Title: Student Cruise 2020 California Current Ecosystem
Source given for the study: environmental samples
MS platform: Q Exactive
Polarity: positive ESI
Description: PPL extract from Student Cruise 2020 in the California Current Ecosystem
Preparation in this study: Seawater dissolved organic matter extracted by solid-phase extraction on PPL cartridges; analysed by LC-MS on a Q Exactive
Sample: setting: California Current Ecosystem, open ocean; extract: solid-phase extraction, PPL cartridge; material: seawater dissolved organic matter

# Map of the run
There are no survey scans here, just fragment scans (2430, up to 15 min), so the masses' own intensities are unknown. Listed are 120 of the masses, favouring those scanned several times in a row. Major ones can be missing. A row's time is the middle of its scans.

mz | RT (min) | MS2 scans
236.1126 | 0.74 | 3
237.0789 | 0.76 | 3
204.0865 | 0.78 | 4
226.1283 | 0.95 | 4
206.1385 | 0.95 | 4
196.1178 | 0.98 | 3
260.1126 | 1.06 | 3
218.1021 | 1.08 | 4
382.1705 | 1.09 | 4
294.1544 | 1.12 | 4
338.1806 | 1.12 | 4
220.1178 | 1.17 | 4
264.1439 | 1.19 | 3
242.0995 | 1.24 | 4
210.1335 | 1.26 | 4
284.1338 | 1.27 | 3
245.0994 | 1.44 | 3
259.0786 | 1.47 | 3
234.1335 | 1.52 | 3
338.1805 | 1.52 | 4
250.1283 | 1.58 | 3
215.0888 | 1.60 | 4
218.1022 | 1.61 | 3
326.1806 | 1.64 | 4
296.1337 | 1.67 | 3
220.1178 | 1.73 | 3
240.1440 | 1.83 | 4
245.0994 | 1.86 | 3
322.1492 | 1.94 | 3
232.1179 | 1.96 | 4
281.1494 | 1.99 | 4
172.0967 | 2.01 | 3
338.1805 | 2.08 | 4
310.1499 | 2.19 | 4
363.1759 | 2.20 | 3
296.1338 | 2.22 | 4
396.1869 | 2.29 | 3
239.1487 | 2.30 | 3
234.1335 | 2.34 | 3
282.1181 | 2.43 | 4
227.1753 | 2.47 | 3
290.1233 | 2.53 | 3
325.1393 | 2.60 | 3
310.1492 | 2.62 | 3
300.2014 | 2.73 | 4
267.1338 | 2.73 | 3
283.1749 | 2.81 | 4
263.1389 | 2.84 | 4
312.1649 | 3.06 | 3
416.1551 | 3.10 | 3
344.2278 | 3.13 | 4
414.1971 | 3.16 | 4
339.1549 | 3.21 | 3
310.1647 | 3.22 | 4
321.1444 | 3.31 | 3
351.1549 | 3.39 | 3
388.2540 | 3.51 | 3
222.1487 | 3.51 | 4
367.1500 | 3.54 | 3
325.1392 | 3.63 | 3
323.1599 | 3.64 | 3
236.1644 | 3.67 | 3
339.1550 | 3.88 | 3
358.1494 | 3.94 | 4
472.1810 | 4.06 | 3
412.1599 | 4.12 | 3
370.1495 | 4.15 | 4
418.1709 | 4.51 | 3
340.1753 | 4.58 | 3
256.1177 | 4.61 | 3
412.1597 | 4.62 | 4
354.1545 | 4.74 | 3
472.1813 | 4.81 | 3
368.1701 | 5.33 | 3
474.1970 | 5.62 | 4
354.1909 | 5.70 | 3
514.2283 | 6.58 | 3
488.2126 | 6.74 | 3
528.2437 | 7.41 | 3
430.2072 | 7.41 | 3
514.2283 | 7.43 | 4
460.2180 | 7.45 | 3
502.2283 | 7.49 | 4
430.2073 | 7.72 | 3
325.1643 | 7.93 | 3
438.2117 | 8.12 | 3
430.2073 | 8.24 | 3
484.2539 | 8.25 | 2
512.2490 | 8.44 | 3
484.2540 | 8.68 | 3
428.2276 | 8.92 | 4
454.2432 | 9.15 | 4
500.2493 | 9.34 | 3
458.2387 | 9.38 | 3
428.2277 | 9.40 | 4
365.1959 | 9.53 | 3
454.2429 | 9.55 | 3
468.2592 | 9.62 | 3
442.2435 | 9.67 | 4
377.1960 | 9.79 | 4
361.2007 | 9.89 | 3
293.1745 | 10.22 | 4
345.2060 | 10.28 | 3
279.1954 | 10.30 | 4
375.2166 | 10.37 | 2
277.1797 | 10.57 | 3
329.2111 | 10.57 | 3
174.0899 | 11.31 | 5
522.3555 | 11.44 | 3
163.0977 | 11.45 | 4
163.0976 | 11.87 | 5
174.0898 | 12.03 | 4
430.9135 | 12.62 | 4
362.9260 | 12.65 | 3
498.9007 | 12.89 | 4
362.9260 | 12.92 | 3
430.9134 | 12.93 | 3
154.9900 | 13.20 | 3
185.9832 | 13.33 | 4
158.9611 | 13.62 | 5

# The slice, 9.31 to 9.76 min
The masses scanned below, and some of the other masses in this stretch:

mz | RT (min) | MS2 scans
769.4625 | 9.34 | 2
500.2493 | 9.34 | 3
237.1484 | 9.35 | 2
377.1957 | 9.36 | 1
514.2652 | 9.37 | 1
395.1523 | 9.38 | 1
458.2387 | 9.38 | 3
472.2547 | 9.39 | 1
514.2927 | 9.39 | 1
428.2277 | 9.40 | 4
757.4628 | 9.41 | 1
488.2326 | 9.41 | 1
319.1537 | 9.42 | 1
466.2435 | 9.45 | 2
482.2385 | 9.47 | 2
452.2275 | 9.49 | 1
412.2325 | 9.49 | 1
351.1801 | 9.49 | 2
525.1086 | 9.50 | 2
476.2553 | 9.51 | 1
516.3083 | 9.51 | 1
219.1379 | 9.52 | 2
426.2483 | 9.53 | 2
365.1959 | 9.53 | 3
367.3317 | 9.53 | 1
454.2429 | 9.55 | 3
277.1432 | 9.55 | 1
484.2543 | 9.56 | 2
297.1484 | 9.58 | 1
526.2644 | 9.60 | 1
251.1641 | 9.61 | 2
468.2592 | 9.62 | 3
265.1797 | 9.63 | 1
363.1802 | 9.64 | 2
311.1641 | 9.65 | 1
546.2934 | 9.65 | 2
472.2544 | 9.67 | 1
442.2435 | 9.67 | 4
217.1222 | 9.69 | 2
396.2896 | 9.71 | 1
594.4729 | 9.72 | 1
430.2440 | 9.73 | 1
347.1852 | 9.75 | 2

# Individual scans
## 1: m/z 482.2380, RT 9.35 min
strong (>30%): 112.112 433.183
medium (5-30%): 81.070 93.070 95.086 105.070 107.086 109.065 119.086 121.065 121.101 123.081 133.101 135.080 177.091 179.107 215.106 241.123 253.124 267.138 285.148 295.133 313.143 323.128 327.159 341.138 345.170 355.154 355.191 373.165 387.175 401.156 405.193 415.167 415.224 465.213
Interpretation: The ion is C24H36NO9+. This scan alone may not settle the call. Confidence 0.94.
Fragment ions: 465.213 C24H33O9+ loss of NH3; 405.193 C22H29O7+ loss of C2H7NO2; 373.165 C21H25O6+; 355.191 C22H27O4+; 355.154 C21H23O5+; 345.170 C20H25O5+; 285.148 C18H21O3+; 253.124 C17H17O2+; 241.123 C16H17O2+; 215.106 C14H15O2+; 179.107 C11H15O2+; 177.091 C11H13O2+; 135.080 C9H11O+; 133.101 C10H13+; 123.081 C8H11O+; 121.101 C9H13+; 121.065 C8H9O+; 119.086 C9H11+; 109.065 C7H9O+; 107.086 C8H11+; 105.070 C8H9+; 95.086 C7H11+; 93.070 C7H9+; 81.070 C6H9+

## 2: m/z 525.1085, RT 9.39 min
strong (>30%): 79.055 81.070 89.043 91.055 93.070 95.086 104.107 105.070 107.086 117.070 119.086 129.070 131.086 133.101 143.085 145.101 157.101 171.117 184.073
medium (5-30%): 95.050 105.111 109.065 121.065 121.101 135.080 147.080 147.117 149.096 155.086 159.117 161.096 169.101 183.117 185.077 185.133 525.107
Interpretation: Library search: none. Tentative formulas, best first: C27H22N2NaO6S+, score 0.08. Fragments with one fitting formula: 159.117 C12H15+, 157.101 C12H13+, 155.086 C12H11+, 147.117 C11H15+, 145.101 C11H13+, 143.085 C11H11+, 133.101 C10H13+, 131.086 C10H11+, 129.070 C10H9+, 121.101 C9H13+, 121.065 C8H9O+, 119.086 C9H11+, 117.070 C9H9+, 109.065 C7H9O+, 107.086 C8H11+, 105.070 C8H9+, 104.107 C5H14NO+, 95.086 C7H11+, 95.050 C6H7O+, 93.070 C7H9+, 91.055 C7H7+, 81.070 C6H9+, 79.055 C6H7+.

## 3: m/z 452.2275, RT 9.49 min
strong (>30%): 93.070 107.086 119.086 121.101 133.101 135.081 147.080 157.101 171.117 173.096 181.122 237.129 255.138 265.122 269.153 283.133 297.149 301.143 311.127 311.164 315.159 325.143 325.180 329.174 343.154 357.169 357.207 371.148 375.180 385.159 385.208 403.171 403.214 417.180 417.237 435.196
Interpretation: C23H34NO8+; most likely C23H30O8 as [M+NH4]+. No structure assigned. Confidence 0.97. Likely class: Prenol lipids.
Fragment ions: 375.180 C21H27O6+ loss of C2H7NO2; 357.207 C22H29O4+ loss of CH5NO4; 357.169 C21H25O5+; 343.154 C20H23O5+; 325.180 C21H25O3+; 325.143 C20H21O4+; 315.159 C19H23O4+; 311.164 C20H23O3+; 301.143 C18H21O4+; 255.138 C17H19O2+; 181.122 C11H17O2+; 173.096 C12H13O+; 171.117 C13H15+; 147.080 C10H11O+; 135.081 C9H11O+; 133.101 C10H13+; 121.101 C9H13+; 119.086 C9H11+; 107.086 C8H11+; 93.070 C7H9+

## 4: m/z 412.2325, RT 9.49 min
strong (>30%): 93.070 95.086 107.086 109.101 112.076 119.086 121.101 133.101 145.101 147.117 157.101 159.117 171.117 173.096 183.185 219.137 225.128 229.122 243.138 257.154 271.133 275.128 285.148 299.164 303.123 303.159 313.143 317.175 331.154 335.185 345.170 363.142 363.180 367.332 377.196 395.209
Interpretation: The ion is C21H34NO7+. Confidence 0.99.
Fragment ions: 377.196 C21H29O6+ loss of H2O + NH3; 363.180 C20H27O6+; 345.170 C20H25O5+; 335.185 C19H27O5+ loss of C2H7NO2; 331.154 C19H23O5+; 317.175 C19H25O4+; 303.159 C18H23O4+; 299.164 C19H23O3+; 285.148 C18H21O3+; 225.128 C16H17O+; 173.096 C12H13O+; 171.117 C13H15+; 159.117 C12H15+; 157.101 C12H13+; 147.117 C11H15+; 145.101 C11H13+; 133.101 C10H13+; 121.101 C9H13+; 119.086 C9H11+; 109.101 C8H13+; 107.086 C8H11+; 95.086 C7H11+; 93.070 C7H9+

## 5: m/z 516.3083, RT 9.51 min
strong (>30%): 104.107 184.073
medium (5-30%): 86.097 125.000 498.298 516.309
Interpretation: LPC 18:4, C26H46NO7P, [M+H]+; lysophosphatidylcholine by its class-specific fragments.
Fragment ions: 516.309 precursor; 498.298 C26H45NO6P+ loss of H2O; 184.073 C5H15NO4P+; 125.000 C2H6O4P+; 104.107 C5H14NO+; 86.097 C5H12N+

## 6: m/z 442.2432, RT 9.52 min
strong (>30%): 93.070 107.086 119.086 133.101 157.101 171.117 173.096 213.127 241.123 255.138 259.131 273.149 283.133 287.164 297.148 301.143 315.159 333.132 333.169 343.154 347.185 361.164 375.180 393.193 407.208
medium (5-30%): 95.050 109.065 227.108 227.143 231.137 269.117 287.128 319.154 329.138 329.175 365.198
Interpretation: C22H36NO8+; most likely C22H32O8 as [M+NH4]+. No structure assigned. Confidence 0.97.
Fragment ions: 407.208 C22H31O7+ loss of H2O + NH3; 393.193 C21H29O7+; 375.180 C21H27O6+; 365.198 C20H29O6+ loss of C2H7NO2; 361.164 C20H25O6+; 347.185 C20H27O5+; 343.154 C20H23O5+; 333.169 C19H25O5+; 329.175 C20H25O4+; 329.138 C19H21O5+; 315.159 C19H23O4+; 297.148 C19H21O3+; 241.123 C16H17O2+; 227.143 C16H19O+; 227.108 C15H15O2+; 213.127 C15H17O+; 173.096 C12H13O+; 171.117 C13H15+; 157.101 C12H13+; 133.101 C10H13+; 119.086 C9H11+; 109.065 C7H9O+; 107.086 C8H11+; 95.050 C6H7O+; 93.070 C7H9+

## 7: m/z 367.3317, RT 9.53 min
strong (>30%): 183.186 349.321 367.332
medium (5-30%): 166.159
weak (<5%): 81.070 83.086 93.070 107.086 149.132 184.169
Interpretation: The ion is C22H43N2O2+. Confidence 0.98. Likely class: Lactams.
Fragment ions: 367.332 precursor; 349.321 C22H41N2O+ loss of H2O; 184.169 C11H22NO+; 183.186 C11H23N2+; 166.159 C11H20N+; 149.132 C11H17+

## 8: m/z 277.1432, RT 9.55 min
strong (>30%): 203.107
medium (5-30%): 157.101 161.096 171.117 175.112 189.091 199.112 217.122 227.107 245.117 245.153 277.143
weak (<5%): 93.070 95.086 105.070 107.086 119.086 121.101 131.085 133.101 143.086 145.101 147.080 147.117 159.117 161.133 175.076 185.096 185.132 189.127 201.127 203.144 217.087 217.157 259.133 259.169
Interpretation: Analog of 9-(hydroxymethyl)-3,6-dimethyl-3,3a,4,5,9a,9b-hexahydroazuleno[4,5-b]furan-2,7-dione (CC1=C2C(=O)C=C(CO)C2C2OC(=O)C(C)C2CC1); mass difference +14.0157, +CH2. So [M+H]+ of C16H20O4. Treat the relationship as a lead only.
Fragment ions: 277.143 precursor; 259.133 C16H19O3+ loss of H2O; 245.117 C15H17O3+ loss of CH4O; 227.107 C15H15O2+; 217.122 C14H17O2+ loss of C2H4O2; 217.087 C13H13O3+ loss of C3H8O; 203.144 C14H19O+ loss of C2H2O3; 203.107 C13H15O2+ loss of C3H6O2; 201.127 C14H17O+ loss of C2H4O3; 199.112 C14H15O+ loss of C2H6O3; 189.127 C13H17O+ loss of C3H4O3; 189.091 C12H13O2+ loss of C4H8O2; 185.132 C14H17+ loss of C2H4O4; 185.096 C13H13O+ loss of C3H8O3; 175.112 C12H15O+; 175.076 C11H11O2+; 171.117 C13H15+; 161.133 C12H17+; 161.096 C11H13O+; 159.117 C12H15+; 157.101 C12H13+; 147.117 C11H15+; 147.080 C10H11O+; 145.101 C11H13+; 143.086 C11H11+; 133.101 C10H13+; 131.085 C10H11+; 121.101 C9H13+; 119.086 C9H11+; 107.086 C8H11+; 105.070 C8H9+

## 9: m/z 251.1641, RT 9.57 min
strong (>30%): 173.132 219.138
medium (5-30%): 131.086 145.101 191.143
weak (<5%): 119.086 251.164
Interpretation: C15H23O3+; most likely C15H22O3 as [M+H]+. No structure assigned. Confidence 0.96.
Ranked candidates for C15H22O3 [M+H]+: C=C1C2CCC(C)(C)C1CCC(=O)C2C(=O)OC: 0.06; 3-(2-adamantyl)-2-(methoxymethyl)prop-2-enoic acid, COCC(=CC1C2CC3CC(C2)CC1C3)C(=O)O: 0.04; none of these: 0.90
Fragment ions: 251.164 precursor; 219.138 C14H19O2+ loss of CH4O; 191.143 C13H19O+ loss of C2H4O2; 173.132 C13H17+ loss of C2H6O3; 145.101 C11H13+; 131.086 C10H11+

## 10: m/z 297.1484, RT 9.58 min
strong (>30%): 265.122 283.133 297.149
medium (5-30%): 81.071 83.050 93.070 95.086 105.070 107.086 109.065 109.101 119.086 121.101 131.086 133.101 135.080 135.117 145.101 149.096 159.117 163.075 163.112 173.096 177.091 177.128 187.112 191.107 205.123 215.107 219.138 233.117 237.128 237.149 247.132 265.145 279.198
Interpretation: Best ion formula, uncertain: C19H21O3+. Confidence 0.83.
Fragment ions: 297.149 precursor; 283.133 C18H19O3+ loss of CH2; 265.122 C18H17O2+ loss of CH4O; 237.128 C17H17O+ loss of C2H4O2; 233.117 C14H17O3+ loss of C5H4; 215.107 C14H15O2+ loss of C5H6O; 205.123 C13H17O2+ loss of C6H4O; 191.107 C12H15O2+; 187.112 C13H15O+; 177.128 C12H17O+; 177.091 C11H13O2+; 173.096 C12H13O+; 163.112 C11H15O+; 163.075 C10H11O2+; 159.117 C12H15+; 149.096 C10H13O+; 145.101 C11H13+; 135.117 C10H15+; 135.080 C9H11O+; 133.101 C10H13+; 131.086 C10H11+; 121.101 C9H13+; 119.086 C9H11+; 109.101 C8H13+; 109.065 C7H9O+; 107.086 C8H11+; 105.070 C8H9+; 95.086 C7H11+; 93.070 C7H9+; 83.050 C5H7O+; 81.071 C6H9+

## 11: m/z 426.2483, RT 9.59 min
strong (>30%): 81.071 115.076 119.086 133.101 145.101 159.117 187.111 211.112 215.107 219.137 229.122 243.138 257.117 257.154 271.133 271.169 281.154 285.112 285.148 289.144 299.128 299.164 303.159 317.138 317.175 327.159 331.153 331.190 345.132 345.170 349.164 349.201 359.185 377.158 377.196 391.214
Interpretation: C22H36NO7+; most likely C22H32O7 as [M+NH4]+. No structure assigned. Confidence 0.98.
Fragment ions: 377.196 C21H29O6+; 359.185 C21H27O5+; 349.201 C20H29O5+ loss of C2H7NO2; 345.170 C20H25O5+; 331.190 C20H27O4+; 327.159 C20H23O4+; 317.175 C19H25O4+; 299.164 C19H23O3+; 281.154 C19H21O2+; 229.122 C15H17O2+; 215.107 C14H15O2+; 211.112 C15H15O+; 187.111 C13H15O+; 159.117 C12H15+; 145.101 C11H13+; 133.101 C10H13+; 119.086 C9H11+; 115.076 C6H11O2+; 81.071 C6H9+

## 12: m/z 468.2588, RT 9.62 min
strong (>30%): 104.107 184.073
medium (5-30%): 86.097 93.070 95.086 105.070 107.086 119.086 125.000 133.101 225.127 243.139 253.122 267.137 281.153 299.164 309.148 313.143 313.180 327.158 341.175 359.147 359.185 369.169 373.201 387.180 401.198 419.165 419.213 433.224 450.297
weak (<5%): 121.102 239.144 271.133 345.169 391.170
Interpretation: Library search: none. Formula: undetermined. Fragments with one fitting formula: 133.101 C10H13+, 119.086 C9H11+, 107.086 C8H11+, 105.070 C8H9+, 104.107 C5H14NO+, 95.086 C7H11+, 93.070 C7H9+, 86.097 C5H12N+.

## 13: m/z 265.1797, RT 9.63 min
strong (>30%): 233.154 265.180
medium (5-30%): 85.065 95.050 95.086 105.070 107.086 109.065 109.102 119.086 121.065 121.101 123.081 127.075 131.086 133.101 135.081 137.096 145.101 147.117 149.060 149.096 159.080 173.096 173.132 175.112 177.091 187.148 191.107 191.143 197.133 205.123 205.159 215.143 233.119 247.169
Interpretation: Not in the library, but it fragments like 9a-hydroxy-3,4a,5-trimethyl-5,6,7,8,8a,9-hexahydro-4H-benzo[f][1]benzofuran-2-one (CC1=C2CC3(C)C(C)CCCC3CC2(O)OC1=O) offset by +14.0157 = +CH2. Likely C16H24O3, observed as [M+H]+. Treat the relationship as a lead only.
Fragment ions: 265.180 precursor; 247.169 C16H23O2+ loss of H2O; 233.154 C15H21O2+ loss of CH4O; 215.143 C15H19O+; 205.159 C14H21O+ loss of C2H4O2; 205.123 C13H17O2+ loss of C3H8O; 191.107 C12H15O2+ loss of C4H10O; 187.148 C14H19+ loss of C2H6O3; 177.091 C11H13O2+ loss of C5H12O; 173.132 C13H17+ loss of C3H8O3; 149.096 C10H13O+; 149.060 C9H9O2+; 147.117 C11H15+; 145.101 C11H13+; 137.096 C9H13O+; 135.081 C9H11O+; 133.101 C10H13+; 131.086 C10H11+; 123.081 C8H11O+; 121.101 C9H13+; 121.065 C8H9O+; 119.086 C9H11+; 109.102 C8H13+; 109.065 C7H9O+; 107.086 C8H11+; 105.070 C8H9+; 95.086 C7H11+; 95.050 C6H7O+

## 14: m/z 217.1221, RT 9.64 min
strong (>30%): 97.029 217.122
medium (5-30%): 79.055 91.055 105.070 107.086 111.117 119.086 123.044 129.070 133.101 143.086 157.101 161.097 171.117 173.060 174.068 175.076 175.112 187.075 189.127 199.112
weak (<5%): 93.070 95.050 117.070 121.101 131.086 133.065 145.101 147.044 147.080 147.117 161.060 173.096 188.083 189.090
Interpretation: The ion is C14H17O2+. Confidence 1.00.
Fragment ions: 217.122 precursor; 199.112 C14H15O+ loss of H2O; 189.127 C13H17O+ loss of CO; 188.083 C12H12O2+•; 187.075 C12H11O2+ loss of C2H6; 175.112 C12H15O+ loss of C2H2O; 175.076 C11H11O2+ loss of C3H6; 174.068 C11H10O2+•; 173.060 C11H9O2+ loss of C3H8; 171.117 C13H15+ loss of CH2O2; 161.097 C11H13O+ loss of C3H4O; 161.060 C10H9O2+ loss of C4H8; 157.101 C12H13+ loss of C2H4O2; 147.117 C11H15+ loss of C3H2O2; 147.080 C10H11O+ loss of C4H6O; 147.044 C9H7O2+ loss of C5H10; 145.101 C11H13+ loss of C3H4O2; 143.086 C11H11+ loss of C3H6O2; 133.101 C10H13+ loss of C4H4O2; 133.065 C9H9O+ loss of C5H8O; 131.086 C10H11+ loss of C4H6O2; 129.070 C10H9+ loss of C4H8O2; 123.044 C7H7O2+ loss of C7H10; 121.101 C9H13+ loss of C5H4O2; 119.086 C9H11+ loss of C5H6O2; 117.070 C9H9+; 107.086 C8H11+; 105.070 C8H9+; 97.029 C5H5O2+; 95.050 C6H7O+; 93.070 C7H9+; 91.055 C7H7+; 79.055 C6H7+

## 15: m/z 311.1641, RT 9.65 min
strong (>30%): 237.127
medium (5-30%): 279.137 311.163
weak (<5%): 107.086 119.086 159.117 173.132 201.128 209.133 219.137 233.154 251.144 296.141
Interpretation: The ion is C20H23O3+. Confidence 1.00.
Fragment ions: 311.163 precursor; 251.144 C18H19O+ loss of C2H4O2; 237.127 C17H17O+ loss of C3H6O2

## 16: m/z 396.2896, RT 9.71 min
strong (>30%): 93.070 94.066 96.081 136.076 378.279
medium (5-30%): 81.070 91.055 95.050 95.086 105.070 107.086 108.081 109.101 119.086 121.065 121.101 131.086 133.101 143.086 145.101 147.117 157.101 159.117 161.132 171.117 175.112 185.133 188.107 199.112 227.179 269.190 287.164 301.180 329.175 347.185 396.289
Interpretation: The ion is C26H38NO2+. Confidence 0.99.
Fragment ions: 396.289 precursor; 378.279 C26H36NO+ loss of H2O; 269.190 C19H25O+; 227.179 C17H23+; 199.112 C14H15O+; 188.107 C12H14NO+; 185.133 C14H17+; 175.112 C12H15O+; 171.117 C13H15+; 161.132 C12H17+; 159.117 C12H15+; 157.101 C12H13+; 147.117 C11H15+; 145.101 C11H13+; 143.086 C11H11+; 136.076 C8H10NO+; 133.101 C10H13+; 131.086 C10H11+; 121.101 C9H13+; 121.065 C8H9O+; 119.086 C9H11+; 109.101 C8H13+; 108.081 C7H10N+; 107.086 C8H11+; 105.070 C8H9+; 96.081 C6H10N+; 95.086 C7H11+; 95.050 C6H7O+; 94.066 C6H8N+; 93.070 C7H9+; 91.055 C7H7+; 81.070 C6H9+

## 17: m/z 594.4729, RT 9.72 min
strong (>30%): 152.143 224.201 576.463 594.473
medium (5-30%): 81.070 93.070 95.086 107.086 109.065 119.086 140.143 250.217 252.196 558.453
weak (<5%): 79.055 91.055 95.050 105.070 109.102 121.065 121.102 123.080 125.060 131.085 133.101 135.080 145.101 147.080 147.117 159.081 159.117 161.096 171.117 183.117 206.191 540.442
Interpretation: The ion is C35H64NO6+. Confidence 0.99.
Fragment ions: 594.473 precursor; 576.463 C35H62NO5+ loss of H2O; 558.453 C35H60NO4+ loss of 2 H2O; 252.196 C15H26NO2+; 250.217 C16H28NO+; 224.201 C14H26NO+; 206.191 C14H24N+; 152.143 C10H18N+; 145.101 C11H13+; 140.143 C9H18N+; 133.101 C10H13+; 121.102 C9H13+; 121.065 C8H9O+; 119.086 C9H11+; 109.102 C8H13+; 109.065 C7H9O+; 107.086 C8H11+; 105.070 C8H9+; 95.086 C7H11+; 93.070 C7H9+; 81.070 C6H9+

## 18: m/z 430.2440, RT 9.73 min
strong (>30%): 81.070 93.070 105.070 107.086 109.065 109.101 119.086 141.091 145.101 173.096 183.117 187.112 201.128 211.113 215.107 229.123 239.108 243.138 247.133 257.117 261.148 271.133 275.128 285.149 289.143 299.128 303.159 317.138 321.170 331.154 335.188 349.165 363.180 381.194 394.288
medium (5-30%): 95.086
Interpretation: C21H36NO8+; most likely C21H32O8 as [M+NH4]+. No structure assigned. Confidence 0.95.
Fragment ions: 363.180 C20H27O6+; 349.165 C19H25O6+; 331.154 C19H23O5+; 321.170 C18H25O5+; 317.138 C18H21O5+; 303.159 C18H23O4+; 299.128 C18H19O4+; 285.149 C18H21O3+; 229.123 C15H17O2+; 215.107 C14H15O2+; 211.113 C15H15O+; 201.128 C14H17O+; 187.112 C13H15O+; 183.117 C14H15+; 173.096 C12H13O+; 145.101 C11H13+; 141.091 C8H13O2+; 119.086 C9H11+; 109.101 C8H13+; 109.065 C7H9O+; 107.086 C8H11+; 105.070 C8H9+; 95.086 C7H11+; 93.070 C7H9+; 81.070 C6H9+

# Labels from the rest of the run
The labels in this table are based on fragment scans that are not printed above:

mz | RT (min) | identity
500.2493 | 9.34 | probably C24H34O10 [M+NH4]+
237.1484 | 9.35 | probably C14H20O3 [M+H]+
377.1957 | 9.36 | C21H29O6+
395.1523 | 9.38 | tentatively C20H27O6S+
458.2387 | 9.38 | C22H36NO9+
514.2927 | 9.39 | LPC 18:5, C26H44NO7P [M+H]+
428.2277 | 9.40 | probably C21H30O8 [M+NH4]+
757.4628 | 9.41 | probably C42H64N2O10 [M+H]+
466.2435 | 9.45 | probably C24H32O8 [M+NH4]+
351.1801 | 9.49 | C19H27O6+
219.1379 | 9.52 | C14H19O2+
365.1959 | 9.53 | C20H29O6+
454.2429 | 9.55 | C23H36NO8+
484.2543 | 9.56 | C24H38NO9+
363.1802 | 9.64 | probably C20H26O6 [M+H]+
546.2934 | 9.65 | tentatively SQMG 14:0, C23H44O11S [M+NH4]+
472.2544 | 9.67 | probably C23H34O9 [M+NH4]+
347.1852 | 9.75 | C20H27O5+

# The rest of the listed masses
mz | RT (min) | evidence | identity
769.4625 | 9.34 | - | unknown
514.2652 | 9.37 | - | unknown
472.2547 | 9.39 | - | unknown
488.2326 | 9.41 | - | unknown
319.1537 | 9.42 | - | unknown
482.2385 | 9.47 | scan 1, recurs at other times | probably C24H36NO9+ (perhaps background, or a peak's tail)
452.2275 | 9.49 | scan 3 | probably C23H30O8 [M+NH4]+
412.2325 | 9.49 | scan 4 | C21H34NO7+
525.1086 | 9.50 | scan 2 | unknown
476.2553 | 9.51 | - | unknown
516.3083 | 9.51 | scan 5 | LPC 18:4, C26H46NO7P [M+H]+
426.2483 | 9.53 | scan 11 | probably C22H32O7 [M+NH4]+
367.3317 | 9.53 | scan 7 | C22H43N2O2+
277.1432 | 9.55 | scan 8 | probably C16H20O4 [M+H]+
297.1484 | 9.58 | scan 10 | tentatively C19H21O3+
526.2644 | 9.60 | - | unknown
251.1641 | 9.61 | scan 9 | probably C15H22O3 [M+H]+
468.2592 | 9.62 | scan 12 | unknown
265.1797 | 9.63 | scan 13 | probably C16H24O3 [M+H]+
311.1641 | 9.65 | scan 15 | C20H23O3+
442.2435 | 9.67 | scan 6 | probably C22H32O8 [M+NH4]+
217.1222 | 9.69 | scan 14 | C14H17O2+
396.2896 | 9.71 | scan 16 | C26H38NO2+
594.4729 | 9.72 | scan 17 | C35H64NO6+
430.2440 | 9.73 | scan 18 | probably C21H32O8 [M+NH4]+